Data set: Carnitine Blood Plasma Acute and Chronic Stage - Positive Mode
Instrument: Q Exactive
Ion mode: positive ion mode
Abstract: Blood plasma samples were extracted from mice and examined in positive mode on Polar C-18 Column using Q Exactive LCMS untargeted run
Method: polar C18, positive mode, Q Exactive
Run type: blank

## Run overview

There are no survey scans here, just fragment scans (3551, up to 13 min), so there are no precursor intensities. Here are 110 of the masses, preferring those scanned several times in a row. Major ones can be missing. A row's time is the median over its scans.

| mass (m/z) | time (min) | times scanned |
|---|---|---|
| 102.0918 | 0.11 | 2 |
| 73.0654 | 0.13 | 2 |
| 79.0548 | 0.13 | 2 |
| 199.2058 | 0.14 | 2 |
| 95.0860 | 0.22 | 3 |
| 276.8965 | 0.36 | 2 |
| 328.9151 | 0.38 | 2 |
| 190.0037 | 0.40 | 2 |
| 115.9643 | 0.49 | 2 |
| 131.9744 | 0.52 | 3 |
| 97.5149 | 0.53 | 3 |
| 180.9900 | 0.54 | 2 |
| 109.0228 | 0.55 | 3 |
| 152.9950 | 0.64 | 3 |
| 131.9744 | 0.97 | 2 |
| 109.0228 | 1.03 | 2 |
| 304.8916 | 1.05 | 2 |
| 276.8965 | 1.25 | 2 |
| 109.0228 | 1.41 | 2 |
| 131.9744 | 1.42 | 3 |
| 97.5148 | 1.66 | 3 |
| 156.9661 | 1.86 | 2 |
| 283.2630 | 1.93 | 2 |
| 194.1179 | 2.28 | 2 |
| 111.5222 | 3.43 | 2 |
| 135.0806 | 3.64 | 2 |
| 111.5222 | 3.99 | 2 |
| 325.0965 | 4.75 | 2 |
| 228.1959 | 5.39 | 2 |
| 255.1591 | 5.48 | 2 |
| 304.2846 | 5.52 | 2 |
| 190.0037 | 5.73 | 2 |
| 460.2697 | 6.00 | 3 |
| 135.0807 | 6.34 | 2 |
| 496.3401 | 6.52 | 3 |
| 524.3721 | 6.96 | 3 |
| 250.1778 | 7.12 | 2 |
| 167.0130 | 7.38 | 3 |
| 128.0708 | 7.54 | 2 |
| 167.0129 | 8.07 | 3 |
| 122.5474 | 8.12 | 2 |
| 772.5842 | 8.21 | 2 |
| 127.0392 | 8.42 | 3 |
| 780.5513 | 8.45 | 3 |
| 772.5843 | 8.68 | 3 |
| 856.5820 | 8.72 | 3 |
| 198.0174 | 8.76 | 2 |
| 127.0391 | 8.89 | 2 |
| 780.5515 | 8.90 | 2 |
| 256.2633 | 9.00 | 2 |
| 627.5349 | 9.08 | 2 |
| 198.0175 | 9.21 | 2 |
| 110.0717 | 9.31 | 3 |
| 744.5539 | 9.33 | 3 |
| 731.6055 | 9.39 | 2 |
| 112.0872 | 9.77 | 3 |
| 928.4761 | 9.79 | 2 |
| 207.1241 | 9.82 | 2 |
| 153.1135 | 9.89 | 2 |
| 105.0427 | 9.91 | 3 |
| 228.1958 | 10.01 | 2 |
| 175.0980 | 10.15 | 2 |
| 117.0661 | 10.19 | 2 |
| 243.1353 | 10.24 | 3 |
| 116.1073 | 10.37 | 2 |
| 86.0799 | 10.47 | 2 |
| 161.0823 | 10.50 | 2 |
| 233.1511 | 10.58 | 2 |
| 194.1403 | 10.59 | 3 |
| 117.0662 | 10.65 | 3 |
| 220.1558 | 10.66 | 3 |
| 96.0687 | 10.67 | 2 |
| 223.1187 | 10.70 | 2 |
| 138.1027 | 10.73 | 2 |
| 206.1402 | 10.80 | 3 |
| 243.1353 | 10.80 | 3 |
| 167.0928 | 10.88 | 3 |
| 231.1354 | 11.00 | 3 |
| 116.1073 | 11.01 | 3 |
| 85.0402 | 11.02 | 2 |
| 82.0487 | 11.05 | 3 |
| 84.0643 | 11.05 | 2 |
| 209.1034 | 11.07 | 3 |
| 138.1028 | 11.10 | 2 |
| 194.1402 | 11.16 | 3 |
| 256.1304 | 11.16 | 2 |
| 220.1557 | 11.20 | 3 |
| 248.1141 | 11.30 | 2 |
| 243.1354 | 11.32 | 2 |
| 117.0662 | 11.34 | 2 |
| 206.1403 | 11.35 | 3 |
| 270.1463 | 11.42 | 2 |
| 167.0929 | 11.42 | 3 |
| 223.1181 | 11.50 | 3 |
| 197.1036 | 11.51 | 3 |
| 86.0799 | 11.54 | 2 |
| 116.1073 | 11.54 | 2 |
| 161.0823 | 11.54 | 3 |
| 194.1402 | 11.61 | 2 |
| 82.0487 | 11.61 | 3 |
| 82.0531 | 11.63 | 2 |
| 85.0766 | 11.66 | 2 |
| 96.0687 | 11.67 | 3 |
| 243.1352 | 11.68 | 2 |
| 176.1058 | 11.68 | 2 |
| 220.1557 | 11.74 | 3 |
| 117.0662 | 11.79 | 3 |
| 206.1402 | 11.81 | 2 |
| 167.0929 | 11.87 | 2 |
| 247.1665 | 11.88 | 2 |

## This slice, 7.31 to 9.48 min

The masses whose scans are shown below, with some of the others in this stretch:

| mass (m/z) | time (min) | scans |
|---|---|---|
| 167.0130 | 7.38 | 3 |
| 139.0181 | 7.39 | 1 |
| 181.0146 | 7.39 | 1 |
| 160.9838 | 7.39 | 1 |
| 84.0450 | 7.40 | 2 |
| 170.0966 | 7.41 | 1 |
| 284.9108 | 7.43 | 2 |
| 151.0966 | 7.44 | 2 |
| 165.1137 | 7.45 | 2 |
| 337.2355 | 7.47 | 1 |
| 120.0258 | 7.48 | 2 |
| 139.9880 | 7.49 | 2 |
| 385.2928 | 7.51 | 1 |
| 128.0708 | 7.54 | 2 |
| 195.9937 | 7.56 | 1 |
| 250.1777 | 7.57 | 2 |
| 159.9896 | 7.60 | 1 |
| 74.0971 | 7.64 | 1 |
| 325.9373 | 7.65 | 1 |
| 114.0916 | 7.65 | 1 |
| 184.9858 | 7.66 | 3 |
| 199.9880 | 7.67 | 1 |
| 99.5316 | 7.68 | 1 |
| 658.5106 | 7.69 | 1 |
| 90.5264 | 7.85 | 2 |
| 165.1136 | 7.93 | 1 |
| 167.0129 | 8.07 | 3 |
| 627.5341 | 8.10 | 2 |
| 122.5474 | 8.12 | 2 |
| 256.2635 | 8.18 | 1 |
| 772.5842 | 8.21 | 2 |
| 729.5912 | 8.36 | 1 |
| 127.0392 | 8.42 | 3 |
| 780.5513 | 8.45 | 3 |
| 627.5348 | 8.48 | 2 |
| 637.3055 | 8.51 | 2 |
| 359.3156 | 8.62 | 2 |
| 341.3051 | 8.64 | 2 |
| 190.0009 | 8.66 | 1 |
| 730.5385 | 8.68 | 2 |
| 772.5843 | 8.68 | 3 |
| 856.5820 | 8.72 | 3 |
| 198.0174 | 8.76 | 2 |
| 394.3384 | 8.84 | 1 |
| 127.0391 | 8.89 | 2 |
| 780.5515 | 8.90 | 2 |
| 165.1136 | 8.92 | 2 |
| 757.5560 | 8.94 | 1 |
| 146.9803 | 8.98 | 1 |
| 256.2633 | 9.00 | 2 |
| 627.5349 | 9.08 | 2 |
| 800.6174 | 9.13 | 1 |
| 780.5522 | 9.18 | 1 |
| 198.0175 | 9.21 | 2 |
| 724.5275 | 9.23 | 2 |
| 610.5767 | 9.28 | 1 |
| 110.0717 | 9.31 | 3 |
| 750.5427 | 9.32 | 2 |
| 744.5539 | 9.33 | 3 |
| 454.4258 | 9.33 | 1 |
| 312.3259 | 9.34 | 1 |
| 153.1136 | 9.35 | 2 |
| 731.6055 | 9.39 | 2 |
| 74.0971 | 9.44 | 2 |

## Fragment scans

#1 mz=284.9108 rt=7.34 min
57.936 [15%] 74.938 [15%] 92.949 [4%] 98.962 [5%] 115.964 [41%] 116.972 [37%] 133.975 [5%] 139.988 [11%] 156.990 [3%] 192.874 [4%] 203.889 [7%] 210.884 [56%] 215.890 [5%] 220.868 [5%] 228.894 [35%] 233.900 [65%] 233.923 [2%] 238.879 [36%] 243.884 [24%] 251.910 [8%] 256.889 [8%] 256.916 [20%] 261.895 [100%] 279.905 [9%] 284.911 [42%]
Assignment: Reads as inorganic or metal-containing ion. (p = 0.80)

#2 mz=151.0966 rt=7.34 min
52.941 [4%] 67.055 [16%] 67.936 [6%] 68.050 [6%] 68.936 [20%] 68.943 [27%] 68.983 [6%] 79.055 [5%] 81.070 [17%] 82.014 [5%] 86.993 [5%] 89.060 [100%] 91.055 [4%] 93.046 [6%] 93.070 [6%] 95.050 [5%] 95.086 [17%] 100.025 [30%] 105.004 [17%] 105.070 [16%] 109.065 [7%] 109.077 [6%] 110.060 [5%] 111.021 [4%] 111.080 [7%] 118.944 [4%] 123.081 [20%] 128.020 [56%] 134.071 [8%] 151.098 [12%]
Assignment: [M+H]+ of C6H14O4, probably Triethylene glycol, OCCOCCOCCO.

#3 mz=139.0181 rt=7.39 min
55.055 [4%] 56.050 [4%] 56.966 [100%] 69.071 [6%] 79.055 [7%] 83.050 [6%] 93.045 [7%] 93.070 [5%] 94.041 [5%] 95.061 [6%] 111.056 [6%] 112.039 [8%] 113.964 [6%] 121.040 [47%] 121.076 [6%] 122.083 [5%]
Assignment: Probably not a sample metabolite as such: calcium adduct ion, CaC4H7N2O+. A better scan would help confirm this. (p = 0.90)

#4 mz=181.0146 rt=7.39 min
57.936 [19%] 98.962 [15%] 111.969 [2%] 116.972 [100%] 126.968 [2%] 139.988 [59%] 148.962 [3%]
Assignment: Reads as inorganic or metal-containing ion. (p = 0.80)

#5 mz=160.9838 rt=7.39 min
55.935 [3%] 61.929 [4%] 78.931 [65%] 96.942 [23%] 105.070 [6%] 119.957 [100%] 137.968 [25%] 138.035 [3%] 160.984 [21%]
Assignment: Reads as inorganic or metal-containing ion. (p = 0.80)

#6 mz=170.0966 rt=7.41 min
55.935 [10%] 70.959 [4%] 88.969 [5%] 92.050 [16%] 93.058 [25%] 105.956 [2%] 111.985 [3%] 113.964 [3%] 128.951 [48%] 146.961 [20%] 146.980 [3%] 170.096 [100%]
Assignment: The ion is C12H12N+.

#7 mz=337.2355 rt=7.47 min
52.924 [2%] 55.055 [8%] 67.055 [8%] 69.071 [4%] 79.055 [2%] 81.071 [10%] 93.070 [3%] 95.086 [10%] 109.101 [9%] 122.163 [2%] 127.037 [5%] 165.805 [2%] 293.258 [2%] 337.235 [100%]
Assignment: Ion C18H34NaO4+, likely [M+Na]+ of C18H34O4; structure open. A better scan would help confirm this. (p = 0.74).
Peak assignments:
337.235 = C18H34NaO4+ (precursor)
127.037 = C4H8NaO3+
109.101 = C8H13+
95.086 = C7H11+
93.070 = C7H9+
81.071 = C6H9+
79.055 = C6H7+
69.071 = C5H9+
67.055 = C5H7+
55.055 = C4H7+

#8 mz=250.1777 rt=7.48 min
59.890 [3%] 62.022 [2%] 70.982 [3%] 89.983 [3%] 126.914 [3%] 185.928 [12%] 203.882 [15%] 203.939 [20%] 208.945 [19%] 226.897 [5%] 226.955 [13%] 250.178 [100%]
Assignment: Reads as inorganic or metal-containing ion. (p = 0.80)

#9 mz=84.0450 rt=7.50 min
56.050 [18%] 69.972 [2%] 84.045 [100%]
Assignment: Ion C4H6NO+, likely [M+H]+ of C4H5NO; structure open. A better scan would help confirm this. (p = 0.75).
Peak assignments:
84.045 = C4H6NO+ (precursor)
56.050 = C3H6N+ (loss of CO)

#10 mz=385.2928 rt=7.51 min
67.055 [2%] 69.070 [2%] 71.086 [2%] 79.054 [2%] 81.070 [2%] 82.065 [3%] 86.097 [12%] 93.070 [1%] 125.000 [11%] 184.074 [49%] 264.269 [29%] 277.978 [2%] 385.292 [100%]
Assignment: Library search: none. No formula scored well. Fragments with one fitting formula: 86.097 C5H12N+, 82.065 C5H8N+.

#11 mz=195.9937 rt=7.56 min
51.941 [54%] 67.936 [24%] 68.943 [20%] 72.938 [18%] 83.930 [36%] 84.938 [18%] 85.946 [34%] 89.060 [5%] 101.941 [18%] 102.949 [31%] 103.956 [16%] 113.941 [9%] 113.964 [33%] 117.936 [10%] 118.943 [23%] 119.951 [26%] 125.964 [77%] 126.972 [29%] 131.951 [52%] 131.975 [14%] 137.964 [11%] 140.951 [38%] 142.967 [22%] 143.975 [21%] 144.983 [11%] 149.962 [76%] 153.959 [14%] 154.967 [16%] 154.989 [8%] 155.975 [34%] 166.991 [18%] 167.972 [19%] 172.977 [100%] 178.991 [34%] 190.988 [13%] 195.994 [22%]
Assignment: Reads as inorganic or metal-containing ion. (p = 0.80)

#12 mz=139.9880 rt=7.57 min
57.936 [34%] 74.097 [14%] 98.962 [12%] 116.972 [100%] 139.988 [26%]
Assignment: Reads as inorganic or metal-containing ion. A better scan would help confirm this. (p = 0.77)

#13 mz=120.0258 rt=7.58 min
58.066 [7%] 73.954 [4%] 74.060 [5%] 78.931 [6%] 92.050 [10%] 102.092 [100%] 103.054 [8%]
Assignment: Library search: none. No formula scored well.

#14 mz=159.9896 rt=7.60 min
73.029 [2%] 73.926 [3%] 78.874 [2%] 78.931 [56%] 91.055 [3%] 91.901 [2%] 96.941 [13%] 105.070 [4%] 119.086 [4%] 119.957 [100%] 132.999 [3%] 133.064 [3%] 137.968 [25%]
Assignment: Reads as inorganic or metal-containing ion. (p = 0.80)

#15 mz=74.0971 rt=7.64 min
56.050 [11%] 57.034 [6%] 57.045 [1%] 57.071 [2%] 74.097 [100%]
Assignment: Best ion formula, uncertain: C4H12N+.

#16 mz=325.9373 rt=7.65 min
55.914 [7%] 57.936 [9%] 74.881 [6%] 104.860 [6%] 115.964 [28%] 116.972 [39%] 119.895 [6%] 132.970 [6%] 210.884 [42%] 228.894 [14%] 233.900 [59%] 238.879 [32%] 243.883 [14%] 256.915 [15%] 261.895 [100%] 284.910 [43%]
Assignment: Reads as inorganic or metal-containing ion. (p = 0.80)

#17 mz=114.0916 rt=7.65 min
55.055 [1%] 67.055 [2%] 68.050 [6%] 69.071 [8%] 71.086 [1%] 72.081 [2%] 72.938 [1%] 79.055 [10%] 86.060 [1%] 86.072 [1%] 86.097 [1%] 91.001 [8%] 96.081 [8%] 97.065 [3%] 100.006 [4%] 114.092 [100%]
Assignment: Ion C6H12NO+, likely [M+H]+ of C6H11NO; structure open. (p = 0.74).
Peak assignments:
114.092 = C6H12NO+ (precursor)
97.065 = C6H9O+ (loss of NH3)
96.081 = C6H10N+ (loss of H2O)
86.097 = C5H12N+ (loss of CO)
86.060 = C4H8NO+ (loss of C2H4)
79.055 = C6H7+ (loss of H2O + NH3)
72.081 = C4H10N+ (loss of C2H2O)
71.086 = C5H11+ (loss of HNCO)
69.071 = C5H9+ (loss of CH3NO)
68.050 = C4H6N+ (loss of C2H6O)
67.055 = C5H7+ (loss of CH5NO)
55.055 = C4H7+ (loss of C2H5NO)
Ranked candidates:
Caprolactam, OC1=NCCCCC1 as [M+H]+, p=12%
Aminocaproic acid, NCCCCCC(=O)O as [M+H-H2O]+, p=4%
Leucine, CC(C)CC(N)C(=O)O as [M+H-H2O]+, p=4%
3-iminohexan-2-one, CCCC(=N)C(C)=O as [M+H]+, p=3%
other, p=77%

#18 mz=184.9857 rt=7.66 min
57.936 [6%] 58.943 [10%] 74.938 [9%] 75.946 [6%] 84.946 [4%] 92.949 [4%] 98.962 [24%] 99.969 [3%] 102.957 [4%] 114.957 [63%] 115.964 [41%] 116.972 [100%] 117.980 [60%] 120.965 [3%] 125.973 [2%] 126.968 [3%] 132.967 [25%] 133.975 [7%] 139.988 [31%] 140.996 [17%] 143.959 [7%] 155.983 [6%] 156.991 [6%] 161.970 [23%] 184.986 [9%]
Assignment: Reads as inorganic or metal-containing ion. (p = 0.80)

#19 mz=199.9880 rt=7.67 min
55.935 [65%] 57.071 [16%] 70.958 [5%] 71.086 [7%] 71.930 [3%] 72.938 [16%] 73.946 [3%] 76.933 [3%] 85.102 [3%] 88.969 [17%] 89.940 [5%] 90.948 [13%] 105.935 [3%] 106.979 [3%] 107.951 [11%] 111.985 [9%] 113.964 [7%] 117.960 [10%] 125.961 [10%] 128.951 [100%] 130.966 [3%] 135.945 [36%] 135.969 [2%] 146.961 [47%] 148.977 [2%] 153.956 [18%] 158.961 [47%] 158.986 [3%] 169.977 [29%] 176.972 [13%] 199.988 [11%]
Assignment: Reads as inorganic or metal-containing ion. (p = 0.80)

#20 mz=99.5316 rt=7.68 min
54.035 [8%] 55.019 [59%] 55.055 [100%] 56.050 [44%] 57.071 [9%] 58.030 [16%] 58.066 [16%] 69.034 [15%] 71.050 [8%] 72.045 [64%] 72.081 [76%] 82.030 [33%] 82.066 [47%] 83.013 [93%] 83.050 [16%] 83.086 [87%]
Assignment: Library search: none. No formula scored well.

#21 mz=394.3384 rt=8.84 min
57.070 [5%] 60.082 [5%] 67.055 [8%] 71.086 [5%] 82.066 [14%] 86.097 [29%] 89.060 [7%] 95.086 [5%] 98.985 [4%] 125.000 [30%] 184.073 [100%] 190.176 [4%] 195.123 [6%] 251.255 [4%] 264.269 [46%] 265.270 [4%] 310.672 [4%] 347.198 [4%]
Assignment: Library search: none. No formula scored well. Fragments with one fitting formula: 89.060 C4H9O2+, 86.097 C5H12N+, 82.066 C5H8N+, 71.086 C5H11+, 67.055 C5H7+, 60.082 C3H10N+.

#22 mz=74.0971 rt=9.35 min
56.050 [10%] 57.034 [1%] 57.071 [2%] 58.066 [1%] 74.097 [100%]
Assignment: Best ion formula, uncertain: C4H12N+.

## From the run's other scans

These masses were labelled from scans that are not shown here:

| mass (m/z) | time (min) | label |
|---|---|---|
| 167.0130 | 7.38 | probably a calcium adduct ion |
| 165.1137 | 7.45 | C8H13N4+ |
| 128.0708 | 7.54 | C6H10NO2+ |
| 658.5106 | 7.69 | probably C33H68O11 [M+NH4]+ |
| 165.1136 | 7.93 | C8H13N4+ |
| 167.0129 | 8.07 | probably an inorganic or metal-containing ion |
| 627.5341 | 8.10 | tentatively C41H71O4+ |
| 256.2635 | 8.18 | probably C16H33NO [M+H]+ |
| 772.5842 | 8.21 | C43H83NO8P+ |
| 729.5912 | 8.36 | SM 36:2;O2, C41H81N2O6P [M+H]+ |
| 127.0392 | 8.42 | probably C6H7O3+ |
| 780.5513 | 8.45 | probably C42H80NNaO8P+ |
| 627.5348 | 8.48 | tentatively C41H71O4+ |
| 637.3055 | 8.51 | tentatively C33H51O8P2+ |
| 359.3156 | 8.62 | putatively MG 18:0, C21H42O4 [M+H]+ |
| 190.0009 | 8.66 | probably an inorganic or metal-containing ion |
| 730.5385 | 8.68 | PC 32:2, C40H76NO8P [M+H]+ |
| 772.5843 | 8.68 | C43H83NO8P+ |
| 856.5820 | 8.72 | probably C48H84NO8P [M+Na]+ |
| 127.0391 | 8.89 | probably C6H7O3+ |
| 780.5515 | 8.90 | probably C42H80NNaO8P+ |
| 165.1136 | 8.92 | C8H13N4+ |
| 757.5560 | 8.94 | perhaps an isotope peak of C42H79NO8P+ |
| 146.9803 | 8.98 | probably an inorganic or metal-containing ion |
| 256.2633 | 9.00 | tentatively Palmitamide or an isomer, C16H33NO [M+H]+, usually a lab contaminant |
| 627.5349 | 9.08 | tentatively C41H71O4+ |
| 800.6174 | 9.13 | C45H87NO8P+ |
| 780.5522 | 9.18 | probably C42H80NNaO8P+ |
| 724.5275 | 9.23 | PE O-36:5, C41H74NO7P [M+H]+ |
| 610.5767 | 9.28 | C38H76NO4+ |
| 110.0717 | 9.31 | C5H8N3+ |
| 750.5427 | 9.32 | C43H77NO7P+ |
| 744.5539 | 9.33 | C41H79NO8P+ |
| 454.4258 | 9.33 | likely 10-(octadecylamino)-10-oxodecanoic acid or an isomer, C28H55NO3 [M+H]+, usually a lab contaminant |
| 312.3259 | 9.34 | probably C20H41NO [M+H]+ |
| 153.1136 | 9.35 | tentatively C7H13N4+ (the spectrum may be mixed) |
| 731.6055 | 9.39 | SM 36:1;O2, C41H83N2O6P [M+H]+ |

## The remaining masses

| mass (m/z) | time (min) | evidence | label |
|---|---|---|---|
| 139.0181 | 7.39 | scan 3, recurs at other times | probably a calcium adduct ion (perhaps background, or a peak's tail) |
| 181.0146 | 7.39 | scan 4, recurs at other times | probably an inorganic or metal-containing ion (perhaps background, or a peak's tail) |
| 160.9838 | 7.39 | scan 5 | probably an inorganic or metal-containing ion |
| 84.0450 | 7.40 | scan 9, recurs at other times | probably C4H5NO [M+H]+ (perhaps background, or a peak's tail) |
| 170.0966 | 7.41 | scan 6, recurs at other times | probably C12H12N+ (perhaps background, or a peak's tail) |
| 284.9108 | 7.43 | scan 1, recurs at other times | probably an inorganic or metal-containing ion (perhaps background, or a peak's tail) |
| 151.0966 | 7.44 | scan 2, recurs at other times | likely Triethylene glycol, C6H14O4 [M+H]+, usually a lab contaminant (perhaps background, or a peak's tail) |
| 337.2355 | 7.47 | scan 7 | probably C18H34O4 [M+Na]+ |
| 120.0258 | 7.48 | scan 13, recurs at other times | not assigned (perhaps background, or a peak's tail) |
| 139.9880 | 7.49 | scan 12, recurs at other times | probably an inorganic or metal-containing ion (perhaps background, or a peak's tail) |
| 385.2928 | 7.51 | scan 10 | not assigned |
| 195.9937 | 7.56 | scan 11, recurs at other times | probably an inorganic or metal-containing ion (perhaps background, or a peak's tail) |
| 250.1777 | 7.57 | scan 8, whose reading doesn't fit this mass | not assigned |
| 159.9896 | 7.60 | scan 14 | probably an inorganic or metal-containing ion |
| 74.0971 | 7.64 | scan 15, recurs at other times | tentatively C4H12N+ (perhaps background, or a peak's tail) |
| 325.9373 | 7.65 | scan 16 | probably an inorganic or metal-containing ion |
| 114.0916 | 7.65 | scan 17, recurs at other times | probably C6H11NO [M+H]+ (perhaps background, or a peak's tail) |
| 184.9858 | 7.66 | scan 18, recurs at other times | probably an inorganic or metal-containing ion (perhaps background, or a peak's tail) |
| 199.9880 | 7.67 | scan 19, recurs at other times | probably an inorganic or metal-containing ion (perhaps background, or a peak's tail) |
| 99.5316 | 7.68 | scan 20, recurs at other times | not assigned (perhaps background, or a peak's tail) |
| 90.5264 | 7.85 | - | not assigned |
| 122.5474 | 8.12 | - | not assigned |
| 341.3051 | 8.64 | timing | probably [M+H-H2O]+ of the molecule that gives 359.3156 (putatively MG 18:0) |
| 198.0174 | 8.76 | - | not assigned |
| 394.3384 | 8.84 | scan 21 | not assigned |
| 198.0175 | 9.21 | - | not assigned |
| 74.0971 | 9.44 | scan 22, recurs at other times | tentatively C4H12N+ (perhaps background, or a peak's tail) |

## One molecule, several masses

- At 8.62 min, 2 masses probably come from one molecule, putatively MG 18:0 (C21H42O4): 359.3156 [M+H]+ and 341.3051 [M+H-H2O]+.